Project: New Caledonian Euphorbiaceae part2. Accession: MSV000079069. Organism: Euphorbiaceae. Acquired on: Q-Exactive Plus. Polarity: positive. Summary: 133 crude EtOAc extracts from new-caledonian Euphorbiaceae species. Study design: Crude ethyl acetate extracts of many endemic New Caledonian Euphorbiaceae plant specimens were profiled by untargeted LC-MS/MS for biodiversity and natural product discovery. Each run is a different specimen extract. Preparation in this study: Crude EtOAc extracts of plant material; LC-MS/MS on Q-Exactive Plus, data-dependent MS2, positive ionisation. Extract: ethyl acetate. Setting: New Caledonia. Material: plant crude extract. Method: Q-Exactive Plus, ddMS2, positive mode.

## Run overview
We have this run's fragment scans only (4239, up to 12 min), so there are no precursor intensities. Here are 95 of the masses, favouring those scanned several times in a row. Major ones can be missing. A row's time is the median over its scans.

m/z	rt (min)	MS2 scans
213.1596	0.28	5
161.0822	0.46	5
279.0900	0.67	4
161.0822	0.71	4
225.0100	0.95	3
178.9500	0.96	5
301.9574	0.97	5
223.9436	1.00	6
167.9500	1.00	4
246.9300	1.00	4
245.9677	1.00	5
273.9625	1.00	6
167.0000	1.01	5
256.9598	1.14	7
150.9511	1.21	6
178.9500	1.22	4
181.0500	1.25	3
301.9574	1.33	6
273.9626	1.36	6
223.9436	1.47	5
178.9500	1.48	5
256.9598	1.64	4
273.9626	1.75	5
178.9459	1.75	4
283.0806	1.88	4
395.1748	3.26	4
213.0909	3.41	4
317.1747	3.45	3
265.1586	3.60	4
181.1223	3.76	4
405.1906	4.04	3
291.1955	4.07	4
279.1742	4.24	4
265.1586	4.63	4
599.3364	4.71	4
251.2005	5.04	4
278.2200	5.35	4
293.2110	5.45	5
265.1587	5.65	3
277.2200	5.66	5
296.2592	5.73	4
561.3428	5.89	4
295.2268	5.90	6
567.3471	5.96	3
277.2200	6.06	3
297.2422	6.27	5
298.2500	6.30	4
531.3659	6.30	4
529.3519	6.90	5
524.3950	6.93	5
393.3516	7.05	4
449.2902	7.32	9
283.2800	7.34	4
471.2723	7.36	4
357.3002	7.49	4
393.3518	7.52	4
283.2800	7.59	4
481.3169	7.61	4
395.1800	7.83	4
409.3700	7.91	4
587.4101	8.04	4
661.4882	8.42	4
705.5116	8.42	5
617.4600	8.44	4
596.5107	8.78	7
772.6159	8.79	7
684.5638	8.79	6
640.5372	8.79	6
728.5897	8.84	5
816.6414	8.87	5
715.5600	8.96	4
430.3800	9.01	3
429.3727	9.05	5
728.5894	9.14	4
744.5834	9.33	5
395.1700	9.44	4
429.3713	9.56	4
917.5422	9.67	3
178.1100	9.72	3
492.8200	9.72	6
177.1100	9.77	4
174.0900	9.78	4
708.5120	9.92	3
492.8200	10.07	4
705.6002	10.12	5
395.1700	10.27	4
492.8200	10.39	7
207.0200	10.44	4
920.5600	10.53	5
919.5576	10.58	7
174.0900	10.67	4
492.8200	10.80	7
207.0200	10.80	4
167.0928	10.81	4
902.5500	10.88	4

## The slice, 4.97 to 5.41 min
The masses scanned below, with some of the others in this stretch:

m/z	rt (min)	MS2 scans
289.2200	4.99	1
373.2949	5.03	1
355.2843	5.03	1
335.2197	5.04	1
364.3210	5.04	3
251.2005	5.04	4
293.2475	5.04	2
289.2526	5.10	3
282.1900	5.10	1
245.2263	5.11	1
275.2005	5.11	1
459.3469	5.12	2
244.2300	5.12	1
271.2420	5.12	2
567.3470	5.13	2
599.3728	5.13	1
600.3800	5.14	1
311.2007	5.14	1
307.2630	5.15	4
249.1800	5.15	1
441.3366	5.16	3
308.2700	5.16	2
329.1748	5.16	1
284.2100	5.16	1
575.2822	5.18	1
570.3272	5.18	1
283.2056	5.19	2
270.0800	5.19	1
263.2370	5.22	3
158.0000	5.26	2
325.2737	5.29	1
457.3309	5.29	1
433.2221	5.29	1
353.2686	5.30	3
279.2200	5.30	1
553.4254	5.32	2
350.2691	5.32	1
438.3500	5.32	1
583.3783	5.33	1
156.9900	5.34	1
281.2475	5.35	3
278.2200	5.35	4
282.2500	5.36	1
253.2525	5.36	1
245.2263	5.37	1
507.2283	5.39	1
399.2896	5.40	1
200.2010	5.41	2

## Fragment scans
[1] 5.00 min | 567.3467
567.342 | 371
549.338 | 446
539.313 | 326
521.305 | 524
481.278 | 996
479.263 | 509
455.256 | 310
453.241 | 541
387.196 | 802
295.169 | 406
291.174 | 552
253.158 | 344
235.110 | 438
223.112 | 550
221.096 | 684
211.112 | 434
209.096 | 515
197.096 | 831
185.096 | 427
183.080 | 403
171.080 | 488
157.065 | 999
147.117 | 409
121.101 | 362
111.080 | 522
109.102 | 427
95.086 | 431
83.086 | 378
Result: Fragments with one fitting formula: 157.065 C11H9O+, 111.080 C7H11O+, 109.102 C8H13+, 95.086 C7H11+, 83.086 C6H11+. No formula scored well. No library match.

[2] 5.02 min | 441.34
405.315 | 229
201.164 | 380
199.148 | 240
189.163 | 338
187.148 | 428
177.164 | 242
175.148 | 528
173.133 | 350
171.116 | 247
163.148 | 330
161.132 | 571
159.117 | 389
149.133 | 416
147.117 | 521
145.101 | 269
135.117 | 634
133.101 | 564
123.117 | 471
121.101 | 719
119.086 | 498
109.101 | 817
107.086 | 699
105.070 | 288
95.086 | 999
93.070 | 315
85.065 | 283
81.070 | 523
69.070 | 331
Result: Fragments with one fitting formula: 173.133 C13H17+, 161.132 C12H17+, 159.117 C12H15+, 149.133 C11H17+, 145.101 C11H13+, 119.086 C9H11+, 109.101 C8H13+, 107.086 C8H11+, 105.070 C8H9+, 95.086 C7H11+, 93.070 C7H9+, 85.065 C5H9O+, 81.070 C6H9+. No formula scored well. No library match.

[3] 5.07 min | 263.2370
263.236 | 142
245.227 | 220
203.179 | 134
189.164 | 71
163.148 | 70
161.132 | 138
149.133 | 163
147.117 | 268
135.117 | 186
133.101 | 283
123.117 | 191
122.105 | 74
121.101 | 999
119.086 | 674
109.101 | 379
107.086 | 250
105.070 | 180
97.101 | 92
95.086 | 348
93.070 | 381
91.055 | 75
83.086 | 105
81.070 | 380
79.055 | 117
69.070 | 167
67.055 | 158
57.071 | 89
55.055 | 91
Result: [M+H]+, C18H30O, CC(C)(C)c1cc(C(C)(C)C)cc(C(C)(C)C)c1O, 2,4,6-Tri-tert-butylphenol [level 2].
Peak assignments:
  263.236: C18H31O+ precursor
  245.227: C18H29+
  189.164: C14H21+
  163.148: C12H19+
  161.132: C12H17+
  149.133: C11H17+
  119.086: C9H11+
  109.101: C8H13+
  107.086: C8H11+
  105.070: C8H9+
  95.086: C7H11+
  93.070: C7H9+
  91.055: C7H7+
  83.086: C6H11+
  81.070: C6H9+
  79.055: C6H7+
  69.070: C5H9+
  67.055: C5H7+
  57.071: C4H9+ (piece *C(C)(C)C)
  55.055: C4H7+

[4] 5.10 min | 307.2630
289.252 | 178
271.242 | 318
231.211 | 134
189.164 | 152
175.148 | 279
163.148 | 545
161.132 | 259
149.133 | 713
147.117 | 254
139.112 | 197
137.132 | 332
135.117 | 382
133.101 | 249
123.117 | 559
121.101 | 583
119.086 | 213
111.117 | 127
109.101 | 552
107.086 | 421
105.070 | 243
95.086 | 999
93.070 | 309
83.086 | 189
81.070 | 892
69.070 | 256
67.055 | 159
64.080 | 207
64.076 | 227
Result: Level 3: C20H34O2 | [M+H]+ | FA 20:3 or isomer. Ambiguous: FA 18:3 ethyl ester fits too.
Peak assignments:
  163.148: C12H19+
  161.132: C12H17+
  149.133: C11H17+
  137.132: C10H17+
  119.086: C9H11+
  109.101: C8H13+
  107.086: C8H11+
  105.070: C8H9+
  95.086: C7H11+
  93.070: C7H9+
  83.086: C6H11+
  81.070: C6H9+
  69.070: C5H9+
  67.055: C5H7+

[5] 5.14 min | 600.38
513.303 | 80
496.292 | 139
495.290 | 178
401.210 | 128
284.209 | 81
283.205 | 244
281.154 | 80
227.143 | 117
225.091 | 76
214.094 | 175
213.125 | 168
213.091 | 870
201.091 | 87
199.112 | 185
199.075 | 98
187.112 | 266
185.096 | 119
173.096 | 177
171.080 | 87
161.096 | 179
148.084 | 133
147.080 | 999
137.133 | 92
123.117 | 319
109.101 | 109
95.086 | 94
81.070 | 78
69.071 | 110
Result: Fragments with one fitting formula: 147.080 C10H11O+, 137.133 C10H17+, 109.101 C8H13+, 95.086 C7H11+, 81.070 C6H9+. No formula scored well. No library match.

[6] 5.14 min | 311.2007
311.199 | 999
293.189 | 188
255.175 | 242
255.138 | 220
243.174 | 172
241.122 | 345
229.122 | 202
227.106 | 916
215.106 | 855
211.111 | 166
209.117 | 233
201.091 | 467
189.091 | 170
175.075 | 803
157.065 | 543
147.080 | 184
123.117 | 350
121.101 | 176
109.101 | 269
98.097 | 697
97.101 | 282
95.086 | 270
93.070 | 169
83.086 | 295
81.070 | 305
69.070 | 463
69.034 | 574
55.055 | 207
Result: Fragments with one fitting formula: 109.101 C8H13+, 98.097 C6H12N+, 97.101 C7H13+, 95.086 C7H11+, 93.070 C7H9+, 83.086 C6H11+, 81.070 C6H9+, 69.070 C5H9+, 69.034 C4H5O+. No formula scored well. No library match.

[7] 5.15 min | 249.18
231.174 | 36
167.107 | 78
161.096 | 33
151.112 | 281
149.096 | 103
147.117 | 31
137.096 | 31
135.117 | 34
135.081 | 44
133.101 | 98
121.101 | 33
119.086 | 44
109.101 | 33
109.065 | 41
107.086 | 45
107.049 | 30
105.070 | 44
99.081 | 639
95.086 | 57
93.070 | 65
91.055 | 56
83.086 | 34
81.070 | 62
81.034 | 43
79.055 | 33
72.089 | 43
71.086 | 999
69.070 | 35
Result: Fragments with one fitting formula: 99.081 C6H11O+, 71.086 C5H11+. No formula scored well. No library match.

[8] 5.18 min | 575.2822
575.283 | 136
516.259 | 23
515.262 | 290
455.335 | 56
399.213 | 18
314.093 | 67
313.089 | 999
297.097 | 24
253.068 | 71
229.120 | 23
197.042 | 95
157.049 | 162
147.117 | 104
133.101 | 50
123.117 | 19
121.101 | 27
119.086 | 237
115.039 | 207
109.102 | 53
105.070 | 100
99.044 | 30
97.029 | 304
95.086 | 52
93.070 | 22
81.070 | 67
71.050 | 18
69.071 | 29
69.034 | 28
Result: Fragments with one fitting formula: 119.086 C9H11+, 115.039 C5H7O3+, 109.102 C8H13+, 105.070 C8H9+, 97.029 C5H5O2+, 95.086 C7H11+, 81.070 C6H9+. No formula scored well. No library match.

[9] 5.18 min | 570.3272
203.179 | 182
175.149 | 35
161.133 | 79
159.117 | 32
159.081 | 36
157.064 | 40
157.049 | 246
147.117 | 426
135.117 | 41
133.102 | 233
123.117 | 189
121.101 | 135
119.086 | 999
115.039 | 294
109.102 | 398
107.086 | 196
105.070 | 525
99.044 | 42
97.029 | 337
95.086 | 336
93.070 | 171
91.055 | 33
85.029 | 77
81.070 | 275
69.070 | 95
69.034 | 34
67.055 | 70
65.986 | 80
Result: Fragments with one fitting formula: 161.133 C12H17+, 157.049 C7H9O4+, 119.086 C9H11+, 115.039 C5H7O3+, 109.102 C8H13+, 107.086 C8H11+, 105.070 C8H9+, 97.029 C5H5O2+, 95.086 C7H11+, 93.070 C7H9+, 85.029 C4H5O2+, 81.070 C6H9+, 69.070 C5H9+, 67.055 C5H7+. No formula scored well. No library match.

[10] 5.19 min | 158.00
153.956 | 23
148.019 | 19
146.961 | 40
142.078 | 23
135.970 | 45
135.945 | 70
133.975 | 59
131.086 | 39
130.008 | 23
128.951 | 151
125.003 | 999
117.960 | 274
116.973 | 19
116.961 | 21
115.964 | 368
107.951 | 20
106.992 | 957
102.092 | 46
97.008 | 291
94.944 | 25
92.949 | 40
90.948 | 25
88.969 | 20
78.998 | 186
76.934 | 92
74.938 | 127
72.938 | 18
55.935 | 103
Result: Reads as inorganic or metal-containing ion. A better scan would help confirm this.

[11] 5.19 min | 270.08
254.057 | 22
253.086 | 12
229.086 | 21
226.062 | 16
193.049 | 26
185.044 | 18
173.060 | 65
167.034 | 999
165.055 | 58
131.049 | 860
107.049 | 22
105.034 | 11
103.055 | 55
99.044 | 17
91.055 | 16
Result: Fragments with one fitting formula: 103.055 C8H7+. No formula scored well. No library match.

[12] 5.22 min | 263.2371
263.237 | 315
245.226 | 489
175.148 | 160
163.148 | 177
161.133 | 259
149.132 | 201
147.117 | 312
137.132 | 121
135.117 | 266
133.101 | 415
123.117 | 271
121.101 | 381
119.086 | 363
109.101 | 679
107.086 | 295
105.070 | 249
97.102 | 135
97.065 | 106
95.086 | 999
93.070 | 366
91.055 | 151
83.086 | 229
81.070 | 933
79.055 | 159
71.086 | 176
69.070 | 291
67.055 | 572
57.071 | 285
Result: [M+H]+ of 2,4,6-Tri-tert-butylphenol (C18H30O); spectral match. c1(C(C)(C)C)cc(C(C)(C)C)cc(C(C)(C)C)c1O.
Peak assignments:
  263.237: C18H31O+ precursor
  245.226: C18H29+
  175.148: C13H19+
  163.148: C12H19+
  161.133: C12H17+
  149.132: C11H17+
  119.086: C9H11+
  109.101: C8H13+
  107.086: C8H11+
  105.070: C8H9+
  95.086: C7H11+
  93.070: C7H9+
  91.055: C7H7+
  83.086: C6H11+
  81.070: C6H9+
  79.055: C6H7+
  69.070: C5H9+
  67.055: C5H7+
  57.071: C4H9+

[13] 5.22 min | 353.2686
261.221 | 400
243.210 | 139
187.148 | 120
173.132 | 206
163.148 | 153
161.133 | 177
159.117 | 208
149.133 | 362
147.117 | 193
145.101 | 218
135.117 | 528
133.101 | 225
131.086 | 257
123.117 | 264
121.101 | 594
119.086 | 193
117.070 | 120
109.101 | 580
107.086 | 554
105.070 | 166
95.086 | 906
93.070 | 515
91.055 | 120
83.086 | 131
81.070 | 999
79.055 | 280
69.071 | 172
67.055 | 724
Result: [M+H]+ of MG 18:3, C21H36O4; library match, given at the level the spectrum supports.
Peak assignments:
  261.221: C18H29O+
  243.210: C18H27+
  187.148: C14H19+
  173.132: C13H17+
  163.148: C12H19+
  161.133: C12H17+
  159.117: C12H15+
  149.133: C11H17+
  145.101: C11H13+
  131.086: C10H11+
  119.086: C9H11+
  117.070: C9H9+
  109.101: C8H13+
  107.086: C8H11+
  105.070: C8H9+
  95.086: C7H11+
  93.070: C7H9+
  91.055: C7H7+
  83.086: C6H11+
  81.070: C6H9+
  79.055: C6H7+
  69.071: C5H9+
  67.055: C5H7+

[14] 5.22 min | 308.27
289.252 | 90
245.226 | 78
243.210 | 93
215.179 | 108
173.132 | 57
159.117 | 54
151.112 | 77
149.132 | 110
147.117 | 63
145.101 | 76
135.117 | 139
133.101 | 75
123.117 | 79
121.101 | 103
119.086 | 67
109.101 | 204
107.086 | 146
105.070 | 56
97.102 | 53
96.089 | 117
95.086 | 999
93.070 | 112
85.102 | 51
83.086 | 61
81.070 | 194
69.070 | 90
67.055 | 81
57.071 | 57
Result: Fragments with one fitting formula: 151.112 C10H15O+, 149.132 C11H17+, 119.086 C9H11+, 109.101 C8H13+, 107.086 C8H11+, 105.070 C8H9+, 97.102 C7H13+, 95.086 C7H11+, 93.070 C7H9+, 85.102 C6H13+, 83.086 C6H11+, 81.070 C6H9+, 69.070 C5H9+. No formula scored well. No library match.

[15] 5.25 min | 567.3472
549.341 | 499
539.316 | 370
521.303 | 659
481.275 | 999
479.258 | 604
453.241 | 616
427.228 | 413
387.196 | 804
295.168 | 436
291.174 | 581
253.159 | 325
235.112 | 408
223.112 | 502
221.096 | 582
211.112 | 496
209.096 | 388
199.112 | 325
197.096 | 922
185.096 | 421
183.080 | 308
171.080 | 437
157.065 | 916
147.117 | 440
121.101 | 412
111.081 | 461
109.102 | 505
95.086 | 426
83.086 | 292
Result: Fragments with one fitting formula: 171.080 C12H11O+, 157.065 C11H9O+, 111.081 C7H11O+, 109.102 C8H13+, 95.086 C7H11+, 83.086 C6H11+. No formula scored well. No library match.

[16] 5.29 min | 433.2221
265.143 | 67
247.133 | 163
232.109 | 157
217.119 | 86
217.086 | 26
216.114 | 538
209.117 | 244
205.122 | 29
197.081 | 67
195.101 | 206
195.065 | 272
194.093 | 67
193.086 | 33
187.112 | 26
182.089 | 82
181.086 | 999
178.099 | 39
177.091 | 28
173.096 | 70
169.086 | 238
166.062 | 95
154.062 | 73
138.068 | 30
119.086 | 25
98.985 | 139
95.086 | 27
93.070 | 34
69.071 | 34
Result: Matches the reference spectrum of 3,4-dimethyl-2,5-bis(3,4,5-trimethoxyphenyl)oxolane. Formula C24H32O7, ion [M+H]+, structure COc1cc(C2OC(c3cc(OC)c(OC)c(OC)c3)C(C)C2C)cc(OC)c1OC.
Peak assignments:
  247.133: C15H19O3+
  232.109: C14H16O3+•
  217.086: C13H13O3+
  216.114: C14H16O2+•
  209.117: C12H17O3+
  205.122: C13H17O2+
  197.081: C10H13O4+
  195.101: C11H15O3+
  195.065: C10H11O4+
  193.086: C11H13O3+
  187.112: C13H15O+
  181.086: C10H13O3+
  177.091: C11H13O2+
  173.096: C12H13O+
  169.086: C9H13O3+ (piece *c1cc(OC)c(OC)c(OC)c1)
  69.071: C5H9+

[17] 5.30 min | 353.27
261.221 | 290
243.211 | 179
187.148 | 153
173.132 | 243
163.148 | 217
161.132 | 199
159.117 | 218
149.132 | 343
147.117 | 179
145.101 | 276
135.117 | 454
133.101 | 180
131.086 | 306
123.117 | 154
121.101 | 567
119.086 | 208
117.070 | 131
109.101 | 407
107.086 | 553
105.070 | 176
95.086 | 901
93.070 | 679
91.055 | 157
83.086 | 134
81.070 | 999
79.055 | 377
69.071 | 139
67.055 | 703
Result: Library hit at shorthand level: MG 18:3 | C21H36O4 | [M+H]+.
Peak assignments:
  261.221: C18H29O+
  243.211: C18H27+
  187.148: C14H19+
  173.132: C13H17+
  163.148: C12H19+
  161.132: C12H17+
  159.117: C12H15+
  149.132: C11H17+
  145.101: C11H13+
  131.086: C10H11+
  119.086: C9H11+
  117.070: C9H9+
  109.101: C8H13+
  107.086: C8H11+
  105.070: C8H9+
  95.086: C7H11+
  93.070: C7H9+
  91.055: C7H7+
  83.086: C6H11+
  81.070: C6H9+
  79.055: C6H7+
  69.071: C5H9+
  67.055: C5H7+

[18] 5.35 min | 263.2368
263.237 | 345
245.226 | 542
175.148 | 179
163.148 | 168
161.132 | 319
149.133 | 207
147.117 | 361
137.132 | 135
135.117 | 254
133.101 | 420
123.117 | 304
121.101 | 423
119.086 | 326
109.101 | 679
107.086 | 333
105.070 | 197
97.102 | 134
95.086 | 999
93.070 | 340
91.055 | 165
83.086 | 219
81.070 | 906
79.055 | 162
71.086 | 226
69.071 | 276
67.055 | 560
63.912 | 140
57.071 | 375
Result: [M+H]+, C18H30O, CC(C)(C)c1cc(C(C)(C)C)c(O)c(C(C)(C)C)c1, 2,4,6-Tri-tert-butylphenol [level 2].
Peak assignments:
  263.237: C18H31O+ precursor
  245.226: C18H29+
  175.148: C13H19+
  163.148: C12H19+
  161.132: C12H17+
  149.133: C11H17+
  119.086: C9H11+
  109.101: C8H13+
  107.086: C8H11+
  105.070: C8H9+
  95.086: C7H11+
  93.070: C7H9+
  91.055: C7H7+
  83.086: C6H11+
  81.070: C6H9+
  79.055: C6H7+
  69.071: C5H9+
  67.055: C5H7+
  57.071: C4H9+

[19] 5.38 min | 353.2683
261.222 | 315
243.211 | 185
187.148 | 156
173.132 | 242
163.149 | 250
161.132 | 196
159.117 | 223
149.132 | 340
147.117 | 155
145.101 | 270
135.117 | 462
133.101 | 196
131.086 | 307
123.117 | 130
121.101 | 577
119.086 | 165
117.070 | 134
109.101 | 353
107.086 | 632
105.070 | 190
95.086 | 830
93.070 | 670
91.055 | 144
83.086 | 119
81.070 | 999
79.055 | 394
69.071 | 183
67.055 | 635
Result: MG 18:3, C21H36O4, [M+H]+ (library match).
Peak assignments:
  261.222: C18H29O+
  243.211: C18H27+
  187.148: C14H19+
  173.132: C13H17+
  163.149: C12H19+
  161.132: C12H17+
  159.117: C12H15+
  149.132: C11H17+
  145.101: C11H13+
  131.086: C10H11+
  119.086: C9H11+
  117.070: C9H9+
  109.101: C8H13+
  107.086: C8H11+
  105.070: C8H9+
  95.086: C7H11+
  93.070: C7H9+
  91.055: C7H7+
  83.086: C6H11+
  81.070: C6H9+
  79.055: C6H7+
  69.071: C5H9+
  67.055: C5H7+

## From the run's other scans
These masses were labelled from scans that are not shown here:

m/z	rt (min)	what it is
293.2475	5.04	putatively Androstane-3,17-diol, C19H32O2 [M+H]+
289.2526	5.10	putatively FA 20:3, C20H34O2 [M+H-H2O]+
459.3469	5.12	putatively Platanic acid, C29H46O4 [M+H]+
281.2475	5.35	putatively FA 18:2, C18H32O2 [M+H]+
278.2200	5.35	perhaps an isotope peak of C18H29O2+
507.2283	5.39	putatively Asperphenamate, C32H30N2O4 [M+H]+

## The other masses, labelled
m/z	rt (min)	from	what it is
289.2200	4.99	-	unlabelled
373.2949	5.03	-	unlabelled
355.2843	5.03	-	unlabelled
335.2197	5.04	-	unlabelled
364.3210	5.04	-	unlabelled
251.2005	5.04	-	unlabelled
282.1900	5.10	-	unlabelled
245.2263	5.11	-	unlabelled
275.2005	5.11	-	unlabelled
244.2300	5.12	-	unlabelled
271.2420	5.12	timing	probably [M+H-2H2O]+ of the molecule that gives 289.2526 (putatively FA 20:3)
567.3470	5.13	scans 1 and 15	unlabelled
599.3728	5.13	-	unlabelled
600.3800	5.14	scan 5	unlabelled
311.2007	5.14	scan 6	unlabelled
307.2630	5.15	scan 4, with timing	probably [M+H]+ of the molecule that gives 289.2526 (putatively FA 20:3)
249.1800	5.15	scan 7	unlabelled
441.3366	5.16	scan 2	unlabelled
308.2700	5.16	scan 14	unlabelled
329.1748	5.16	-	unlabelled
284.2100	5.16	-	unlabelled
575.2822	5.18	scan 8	unlabelled
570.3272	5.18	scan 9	unlabelled
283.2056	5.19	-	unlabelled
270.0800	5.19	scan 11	unlabelled
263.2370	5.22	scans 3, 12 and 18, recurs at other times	putatively 2,4,6-Tri-tert-butylphenol, C18H30O [M+H]+, usually a lab contaminant (perhaps background, or a peak's tail)
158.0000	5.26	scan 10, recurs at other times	probably an inorganic or metal-containing ion (perhaps background, or a peak's tail)
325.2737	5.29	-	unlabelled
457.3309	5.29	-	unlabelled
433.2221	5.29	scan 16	putatively 3,4-dimethyl-2,5-bis(3,4,5-trimethoxyphenyl)oxolane, C24H32O7 [M+H]+
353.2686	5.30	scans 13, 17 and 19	putatively MG 18:3, C21H36O4 [M+H]+
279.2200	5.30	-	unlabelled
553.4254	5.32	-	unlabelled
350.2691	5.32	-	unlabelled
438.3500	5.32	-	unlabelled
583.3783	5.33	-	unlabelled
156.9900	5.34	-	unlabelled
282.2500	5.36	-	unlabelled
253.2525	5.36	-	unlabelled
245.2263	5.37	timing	probably [M+H-2H2O]+ of the molecule that gives 281.2475 (putatively FA 18:2)
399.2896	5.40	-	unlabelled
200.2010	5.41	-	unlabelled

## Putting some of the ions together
- At 5.10 min, 3 masses probably come from one molecule, putatively FA 20:3 (C20H34O2): 289.2526 [M+H-H2O]+, 307.2630 [M+H]+ and 271.2420 [M+H-2H2O]+.
- At 5.35 min, 2 masses probably come from one molecule, putatively FA 18:2 (C18H32O2): 281.2475 [M+H]+ and 245.2263 [M+H-2H2O]+.